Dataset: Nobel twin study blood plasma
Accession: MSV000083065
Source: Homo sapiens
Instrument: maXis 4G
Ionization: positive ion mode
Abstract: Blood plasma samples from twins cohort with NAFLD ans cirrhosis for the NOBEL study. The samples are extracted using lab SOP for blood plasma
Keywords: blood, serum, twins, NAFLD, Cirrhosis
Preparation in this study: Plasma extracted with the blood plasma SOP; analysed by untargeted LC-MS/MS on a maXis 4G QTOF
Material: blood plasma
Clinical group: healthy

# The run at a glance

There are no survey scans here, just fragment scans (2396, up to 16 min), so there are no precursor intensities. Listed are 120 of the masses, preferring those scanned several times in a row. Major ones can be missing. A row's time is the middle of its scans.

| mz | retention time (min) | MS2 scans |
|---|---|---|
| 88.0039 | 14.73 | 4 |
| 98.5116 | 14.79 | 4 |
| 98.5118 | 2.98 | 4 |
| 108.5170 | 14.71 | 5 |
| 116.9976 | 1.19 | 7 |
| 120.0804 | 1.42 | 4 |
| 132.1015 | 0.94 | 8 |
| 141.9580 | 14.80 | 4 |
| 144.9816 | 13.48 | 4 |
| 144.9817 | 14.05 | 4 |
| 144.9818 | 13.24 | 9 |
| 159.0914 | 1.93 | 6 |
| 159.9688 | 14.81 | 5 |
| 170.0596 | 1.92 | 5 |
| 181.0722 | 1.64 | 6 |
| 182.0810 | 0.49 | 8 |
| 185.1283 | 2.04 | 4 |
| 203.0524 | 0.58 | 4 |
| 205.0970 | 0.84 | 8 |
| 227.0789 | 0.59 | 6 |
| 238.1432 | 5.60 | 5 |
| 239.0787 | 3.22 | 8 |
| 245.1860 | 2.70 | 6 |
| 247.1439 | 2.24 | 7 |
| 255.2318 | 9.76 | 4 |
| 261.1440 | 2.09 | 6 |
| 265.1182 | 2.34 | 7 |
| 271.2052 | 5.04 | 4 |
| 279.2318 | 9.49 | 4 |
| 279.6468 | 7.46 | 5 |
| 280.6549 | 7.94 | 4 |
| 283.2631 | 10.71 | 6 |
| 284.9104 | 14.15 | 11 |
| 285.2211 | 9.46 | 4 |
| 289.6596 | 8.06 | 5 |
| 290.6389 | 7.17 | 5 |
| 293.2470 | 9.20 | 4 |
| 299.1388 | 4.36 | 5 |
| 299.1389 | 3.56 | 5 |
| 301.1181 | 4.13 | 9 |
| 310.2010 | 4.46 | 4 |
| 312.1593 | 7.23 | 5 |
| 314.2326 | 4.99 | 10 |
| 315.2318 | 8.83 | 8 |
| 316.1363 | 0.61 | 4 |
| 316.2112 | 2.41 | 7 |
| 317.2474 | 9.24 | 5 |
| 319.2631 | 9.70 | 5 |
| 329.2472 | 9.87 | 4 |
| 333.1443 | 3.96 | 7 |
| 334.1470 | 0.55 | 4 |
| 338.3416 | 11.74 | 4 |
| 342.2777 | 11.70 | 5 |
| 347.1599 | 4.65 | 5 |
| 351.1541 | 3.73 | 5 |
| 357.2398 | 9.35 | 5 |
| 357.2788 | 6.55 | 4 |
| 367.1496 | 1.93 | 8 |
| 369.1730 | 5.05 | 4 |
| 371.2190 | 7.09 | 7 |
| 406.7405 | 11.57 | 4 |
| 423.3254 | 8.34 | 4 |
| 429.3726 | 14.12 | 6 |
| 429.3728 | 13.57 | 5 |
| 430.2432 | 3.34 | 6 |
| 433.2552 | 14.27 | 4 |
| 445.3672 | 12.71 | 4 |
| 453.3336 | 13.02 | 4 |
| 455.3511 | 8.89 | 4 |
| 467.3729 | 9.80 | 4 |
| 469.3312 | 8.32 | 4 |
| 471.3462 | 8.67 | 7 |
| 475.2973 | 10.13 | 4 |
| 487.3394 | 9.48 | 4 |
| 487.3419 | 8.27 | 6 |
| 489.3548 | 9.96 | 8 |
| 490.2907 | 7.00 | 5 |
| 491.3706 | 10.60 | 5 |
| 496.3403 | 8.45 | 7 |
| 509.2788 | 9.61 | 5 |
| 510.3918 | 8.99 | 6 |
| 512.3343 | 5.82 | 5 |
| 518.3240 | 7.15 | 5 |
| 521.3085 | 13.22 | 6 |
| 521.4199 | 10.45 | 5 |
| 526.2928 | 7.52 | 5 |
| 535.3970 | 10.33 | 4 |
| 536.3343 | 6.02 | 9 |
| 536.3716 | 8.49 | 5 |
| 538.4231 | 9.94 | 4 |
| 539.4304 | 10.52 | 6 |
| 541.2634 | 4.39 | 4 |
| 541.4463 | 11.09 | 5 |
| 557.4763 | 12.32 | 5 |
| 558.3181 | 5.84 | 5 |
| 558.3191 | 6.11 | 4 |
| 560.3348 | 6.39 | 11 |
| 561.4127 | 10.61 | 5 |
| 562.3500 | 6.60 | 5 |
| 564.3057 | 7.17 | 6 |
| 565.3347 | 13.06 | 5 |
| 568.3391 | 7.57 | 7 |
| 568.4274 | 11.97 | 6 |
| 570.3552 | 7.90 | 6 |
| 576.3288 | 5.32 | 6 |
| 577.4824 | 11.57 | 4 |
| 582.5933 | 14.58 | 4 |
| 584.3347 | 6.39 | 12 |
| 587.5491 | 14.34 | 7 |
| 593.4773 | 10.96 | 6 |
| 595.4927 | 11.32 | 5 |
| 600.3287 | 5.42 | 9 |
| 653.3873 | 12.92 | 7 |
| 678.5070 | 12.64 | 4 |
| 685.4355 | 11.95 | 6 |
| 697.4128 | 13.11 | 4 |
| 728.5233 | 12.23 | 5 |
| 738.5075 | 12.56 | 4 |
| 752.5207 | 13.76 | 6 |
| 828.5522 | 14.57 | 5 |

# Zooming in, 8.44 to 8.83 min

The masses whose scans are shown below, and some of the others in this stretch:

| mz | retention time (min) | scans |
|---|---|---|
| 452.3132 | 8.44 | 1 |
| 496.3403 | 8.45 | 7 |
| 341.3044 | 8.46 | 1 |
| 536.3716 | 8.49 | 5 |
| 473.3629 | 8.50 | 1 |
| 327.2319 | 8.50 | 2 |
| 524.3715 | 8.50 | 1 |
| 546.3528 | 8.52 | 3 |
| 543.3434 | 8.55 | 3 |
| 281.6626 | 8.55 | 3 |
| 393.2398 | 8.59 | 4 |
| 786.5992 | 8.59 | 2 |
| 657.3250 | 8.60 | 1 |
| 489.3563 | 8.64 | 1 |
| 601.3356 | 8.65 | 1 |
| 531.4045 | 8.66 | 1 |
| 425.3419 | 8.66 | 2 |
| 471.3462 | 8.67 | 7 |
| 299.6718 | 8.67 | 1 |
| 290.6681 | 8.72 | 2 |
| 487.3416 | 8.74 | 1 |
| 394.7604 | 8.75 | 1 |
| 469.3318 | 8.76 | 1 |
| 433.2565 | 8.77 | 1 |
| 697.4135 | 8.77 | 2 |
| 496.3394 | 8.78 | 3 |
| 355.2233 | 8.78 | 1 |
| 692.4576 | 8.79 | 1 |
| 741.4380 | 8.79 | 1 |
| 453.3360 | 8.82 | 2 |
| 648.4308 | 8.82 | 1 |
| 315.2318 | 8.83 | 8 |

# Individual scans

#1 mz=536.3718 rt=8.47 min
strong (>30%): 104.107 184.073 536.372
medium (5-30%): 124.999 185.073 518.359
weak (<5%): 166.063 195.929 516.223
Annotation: LPC 19:1, C27H54NO7P, [M+H]+; lysophosphatidylcholine by its class-specific fragments.
Peak assignments:
- 104.107 = C5H14NO+
- 124.999 = C2H6O4P+
- 166.063 = C5H13NO3P+
- 184.073 = C5H15NO4P+
- 518.359 = C27H53NO6P+ loss of H2O
- 536.372 = precursor

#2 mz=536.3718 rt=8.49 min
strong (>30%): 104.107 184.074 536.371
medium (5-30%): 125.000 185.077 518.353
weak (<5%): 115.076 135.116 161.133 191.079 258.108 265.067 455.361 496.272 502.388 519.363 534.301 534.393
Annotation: LPC 19:1, C27H54NO7P, [M+H]+; lysophosphatidylcholine by its class-specific fragments.
Peak assignments:
- 104.107 = C5H14NO+
- 125.000 = C2H6O4P+
- 135.116 = C10H15+
- 536.371 = precursor

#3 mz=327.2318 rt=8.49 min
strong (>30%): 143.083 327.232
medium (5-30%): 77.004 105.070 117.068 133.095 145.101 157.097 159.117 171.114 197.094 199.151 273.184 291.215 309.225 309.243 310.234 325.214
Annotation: Tentative composition C22H31O2+.

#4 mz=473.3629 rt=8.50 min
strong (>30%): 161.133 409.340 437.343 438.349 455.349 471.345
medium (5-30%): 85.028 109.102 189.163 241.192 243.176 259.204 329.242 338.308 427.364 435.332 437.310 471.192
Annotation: C30H49O4+; most likely C30H48O4 as [M+H]+. No structure assigned.

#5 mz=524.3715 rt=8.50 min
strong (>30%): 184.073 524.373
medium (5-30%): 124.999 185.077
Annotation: Composition C26H55NO7P+; not identified further. Estimated probability 1.00. Likely class: Glycerophospholipids.
Peak assignments:
- 124.999 = C2H6O4P+
- 184.073 = C5H15NO4P+
- 524.373 = precursor

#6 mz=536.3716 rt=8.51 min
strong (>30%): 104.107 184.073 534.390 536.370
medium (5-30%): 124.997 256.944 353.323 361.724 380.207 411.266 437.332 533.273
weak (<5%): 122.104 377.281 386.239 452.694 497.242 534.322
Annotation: Fragments are those of a lysophosphatidylcholine. Mass fits LPC 19:1, C27H54NO7P, as [M+H]+.
Peak assignments:
- 104.107 = C5H14NO+
- 184.073 = C5H15NO4P+
- 377.281 = C20H42O4P+ loss of C7H13NO3
- 536.370 = precursor

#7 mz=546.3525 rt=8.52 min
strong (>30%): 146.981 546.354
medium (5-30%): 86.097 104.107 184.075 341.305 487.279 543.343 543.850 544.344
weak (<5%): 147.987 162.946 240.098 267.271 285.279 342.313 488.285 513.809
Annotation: Probably LPC 18:0, C26H54NO7P, as [M+Na]+. Estimated probability 0.75.
Peak assignments:
- 86.097 = C5H12N+
- 104.107 = C5H14NO+
- 146.981 = C2H5NaO4P+
- 184.075 = C12H10NO+
- 285.279 = C18H37O2+
- 341.305 = C21H41O3+
- 487.279 = C23H45NaO7P+ loss of C3H9N
- 546.354 = precursor

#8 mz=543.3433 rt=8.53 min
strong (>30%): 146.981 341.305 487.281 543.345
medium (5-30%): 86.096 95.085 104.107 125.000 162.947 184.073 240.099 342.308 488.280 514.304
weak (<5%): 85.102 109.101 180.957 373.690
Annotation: Low-mass fragments fit 104.107 C5H14NO+, 95.085 C7H11+, 86.096 C5H12N+. Often a marker: 104.107 (choline); isomers are possible.

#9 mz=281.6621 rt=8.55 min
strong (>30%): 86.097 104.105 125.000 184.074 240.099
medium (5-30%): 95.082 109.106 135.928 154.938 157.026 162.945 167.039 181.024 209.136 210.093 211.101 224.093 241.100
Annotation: No confident match or formula.

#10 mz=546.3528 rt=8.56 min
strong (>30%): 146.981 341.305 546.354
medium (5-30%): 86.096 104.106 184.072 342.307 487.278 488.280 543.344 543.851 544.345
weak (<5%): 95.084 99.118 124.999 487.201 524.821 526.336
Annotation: Probably LPC 18:0, C26H54NO7P, as [M+Na]+. Estimated probability 0.75.
Peak assignments:
- 86.096 = C5H12N+
- 104.106 = C5H14NO+
- 146.981 = C2H5NaO4P+
- 341.305 = C21H41O3+
- 487.278 = C23H45NaO7P+ loss of C3H9N
- 546.354 = precursor

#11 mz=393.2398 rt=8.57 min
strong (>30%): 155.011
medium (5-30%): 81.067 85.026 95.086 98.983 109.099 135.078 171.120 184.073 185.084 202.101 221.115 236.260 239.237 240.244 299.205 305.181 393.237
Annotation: Tentative composition C19H38O6P+. Estimated probability 0.55.
Peak assignments:
- 95.086 = C7H11+
- 98.983 = H4O4P+
- 155.011 = C3H8O5P+
- 239.237 = C16H31O+ loss of C3H7O5P
- 393.237 = precursor

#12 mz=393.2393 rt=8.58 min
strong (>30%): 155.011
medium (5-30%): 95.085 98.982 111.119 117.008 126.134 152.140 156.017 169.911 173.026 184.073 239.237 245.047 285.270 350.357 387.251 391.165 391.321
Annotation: Tentative composition C19H38O6P+. A better scan would help confirm this.

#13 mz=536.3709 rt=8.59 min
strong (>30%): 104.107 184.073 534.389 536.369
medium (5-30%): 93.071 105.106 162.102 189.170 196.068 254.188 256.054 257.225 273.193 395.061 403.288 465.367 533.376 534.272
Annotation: [M+H]+ of LPC 19:1, C27H54NO7P (rule-based lipid annotation). Double-bond position and branching are not determined.
Peak assignments:
- 104.107 = C5H14NO+
- 184.073 = C5H15NO4P+
- 254.188 = C11H29NO3P+
- 257.225 = C19H29+
- 465.367 = C25H54O5P+ loss of C2HNO2
- 536.369 = precursor

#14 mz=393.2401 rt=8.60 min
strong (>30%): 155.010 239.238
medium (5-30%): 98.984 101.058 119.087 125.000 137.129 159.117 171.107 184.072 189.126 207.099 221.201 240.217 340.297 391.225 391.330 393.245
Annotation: Tentative composition C19H38O6P+.

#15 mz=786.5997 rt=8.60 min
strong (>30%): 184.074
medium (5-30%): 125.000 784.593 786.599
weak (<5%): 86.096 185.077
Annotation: Level 3: PC 36:2 | C44H84NO8P | [M+H]+.
Peak assignments:
- 125.000 = C2H6O4P+
- 184.074 = C5H15NO4P+
- 786.599 = precursor

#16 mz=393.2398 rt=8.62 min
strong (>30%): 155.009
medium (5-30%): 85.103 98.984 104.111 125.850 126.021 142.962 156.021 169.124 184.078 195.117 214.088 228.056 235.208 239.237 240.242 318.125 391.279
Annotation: Tentative composition C19H38O6P+.

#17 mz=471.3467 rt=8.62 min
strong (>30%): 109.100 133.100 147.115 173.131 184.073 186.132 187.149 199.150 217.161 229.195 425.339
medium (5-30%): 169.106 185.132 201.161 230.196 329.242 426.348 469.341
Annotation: Precursor loses CH2O2 to 425.339. Low-mass fragments fit 133.100 C10H13+, 109.100 C8H13+.

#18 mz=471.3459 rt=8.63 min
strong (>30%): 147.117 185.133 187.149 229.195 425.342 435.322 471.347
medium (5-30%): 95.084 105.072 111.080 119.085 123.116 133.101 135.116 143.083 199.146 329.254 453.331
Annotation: Composition C30H47O4+; not identified further.

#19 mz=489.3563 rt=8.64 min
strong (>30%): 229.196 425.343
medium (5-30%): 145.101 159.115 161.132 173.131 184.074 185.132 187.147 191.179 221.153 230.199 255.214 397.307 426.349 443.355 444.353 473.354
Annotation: C30H49O5+; most likely C30H48O5 as [M+H]+. No structure assigned.

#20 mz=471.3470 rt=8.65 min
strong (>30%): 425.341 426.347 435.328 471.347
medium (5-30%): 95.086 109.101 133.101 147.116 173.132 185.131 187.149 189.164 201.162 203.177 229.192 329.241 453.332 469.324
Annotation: Composition C30H47O4+; not identified further. Estimated probability 1.00.
Peak assignments:
- 95.086 = C7H11+
- 109.101 = C8H13+
- 133.101 = C10H13+
- 147.116 = C11H15+
- 173.132 = C13H17+
- 185.131 = C14H17+
- 189.164 = C14H21+
- 425.341 = C29H45O2+ loss of CH2O2
- 471.347 = precursor

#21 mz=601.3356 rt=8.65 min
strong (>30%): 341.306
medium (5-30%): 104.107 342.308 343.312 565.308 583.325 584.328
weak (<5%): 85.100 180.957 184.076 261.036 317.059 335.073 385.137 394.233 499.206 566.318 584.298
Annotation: Composition C27H54O12P+; not identified further. A better scan would help confirm this.

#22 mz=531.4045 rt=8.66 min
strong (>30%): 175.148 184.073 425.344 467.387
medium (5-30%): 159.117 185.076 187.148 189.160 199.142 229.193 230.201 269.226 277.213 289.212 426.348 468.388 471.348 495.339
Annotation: Precursor loses CH2O2 + H2O to 467.387.

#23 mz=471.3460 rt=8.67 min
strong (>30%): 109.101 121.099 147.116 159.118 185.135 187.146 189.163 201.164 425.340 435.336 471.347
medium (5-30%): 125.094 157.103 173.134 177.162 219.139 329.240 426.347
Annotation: Composition C30H47O4+; not identified further.

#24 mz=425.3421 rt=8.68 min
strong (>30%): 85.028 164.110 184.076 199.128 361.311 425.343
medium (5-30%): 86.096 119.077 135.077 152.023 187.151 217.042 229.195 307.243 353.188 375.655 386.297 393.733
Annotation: Low-mass fragments fit 86.096 C5H12N+, 85.028 C4H5O2+.

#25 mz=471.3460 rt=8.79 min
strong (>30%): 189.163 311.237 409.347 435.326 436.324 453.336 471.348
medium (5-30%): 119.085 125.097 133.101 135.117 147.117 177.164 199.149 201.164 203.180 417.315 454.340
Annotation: C30H47O4+; most likely C30H46O4 as [M+H]+. No structure assigned. Estimated probability 0.84.
Peak assignments:
- 119.085 = C9H11+
- 125.097 = C8H13O+
- 133.101 = C10H13+
- 135.117 = C10H15+
- 147.117 = C11H15+
- 177.164 = C13H21+
- 189.163 = C14H21+
- 201.164 = C15H21+
- 311.237 = C22H31O+ loss of C8H16O3
- 409.347 = C29H45O+ loss of CH2O3
- 417.315 = C30H41O+ loss of 3 H2O
- 435.326 = C30H43O2+ loss of 2 H2O
- 453.336 = C30H45O3+ loss of H2O
- 471.348 = precursor

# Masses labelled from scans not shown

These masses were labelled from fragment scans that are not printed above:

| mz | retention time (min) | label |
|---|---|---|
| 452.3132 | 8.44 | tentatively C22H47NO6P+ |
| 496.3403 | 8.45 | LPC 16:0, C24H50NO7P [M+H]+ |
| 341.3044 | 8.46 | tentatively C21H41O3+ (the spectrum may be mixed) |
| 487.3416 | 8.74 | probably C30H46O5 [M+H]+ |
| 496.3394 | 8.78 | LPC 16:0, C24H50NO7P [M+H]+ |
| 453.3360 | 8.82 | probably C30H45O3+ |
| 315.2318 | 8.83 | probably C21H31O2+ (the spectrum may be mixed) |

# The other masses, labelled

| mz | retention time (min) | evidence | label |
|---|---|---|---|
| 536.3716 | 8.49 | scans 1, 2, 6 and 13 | LPC 19:1, C27H54NO7P [M+H]+ |
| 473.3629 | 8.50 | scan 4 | probably C30H48O4 [M+H]+ |
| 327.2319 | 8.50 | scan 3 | tentatively C22H31O2+ |
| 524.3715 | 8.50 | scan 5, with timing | probably [M+H]+ of the molecule that gives 546.3528 (likely LPC 18:0) |
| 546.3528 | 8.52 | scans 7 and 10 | likely LPC 18:0, C26H54NO7P [M+Na]+ |
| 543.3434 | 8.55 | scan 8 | unknown |
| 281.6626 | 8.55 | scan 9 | unknown |
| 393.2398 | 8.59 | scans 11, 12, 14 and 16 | tentatively C19H38O6P+ |
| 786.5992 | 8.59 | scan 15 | PC 36:2, C44H84NO8P [M+H]+ |
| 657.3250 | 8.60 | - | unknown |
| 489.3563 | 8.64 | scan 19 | probably C30H48O5 [M+H]+ |
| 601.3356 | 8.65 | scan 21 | probably C27H54O12P+ |
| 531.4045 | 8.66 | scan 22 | unknown |
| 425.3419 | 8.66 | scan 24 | unknown |
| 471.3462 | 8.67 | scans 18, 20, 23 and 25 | probably C30H46O4 [M+H]+ |
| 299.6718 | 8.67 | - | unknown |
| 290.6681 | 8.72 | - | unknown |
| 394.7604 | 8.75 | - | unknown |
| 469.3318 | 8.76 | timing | probably [M+H-H2O]+ of the molecule that gives 487.3416 (C30H46O5) |
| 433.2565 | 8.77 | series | probably an ethoxylated polymer, one of a series 44.026 Da apart in neutral mass |
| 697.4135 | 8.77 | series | probably an ethoxylated polymer, one of a series 44.026 Da apart in neutral mass |
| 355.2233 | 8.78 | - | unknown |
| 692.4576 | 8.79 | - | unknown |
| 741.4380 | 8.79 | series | probably an ethoxylated polymer, one of a series 44.026 Da apart in neutral mass |
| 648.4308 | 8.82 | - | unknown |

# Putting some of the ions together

- At 8.52 min, 2 masses probably come from one molecule, likely LPC 18:0 (C26H54NO7P): 546.3528 [M+Na]+ and 524.3715 [M+H]+.
- At 8.74 min, 2 masses probably come from one molecule, C30H46O5: 487.3416 [M+H]+ and 469.3318 [M+H-H2O]+.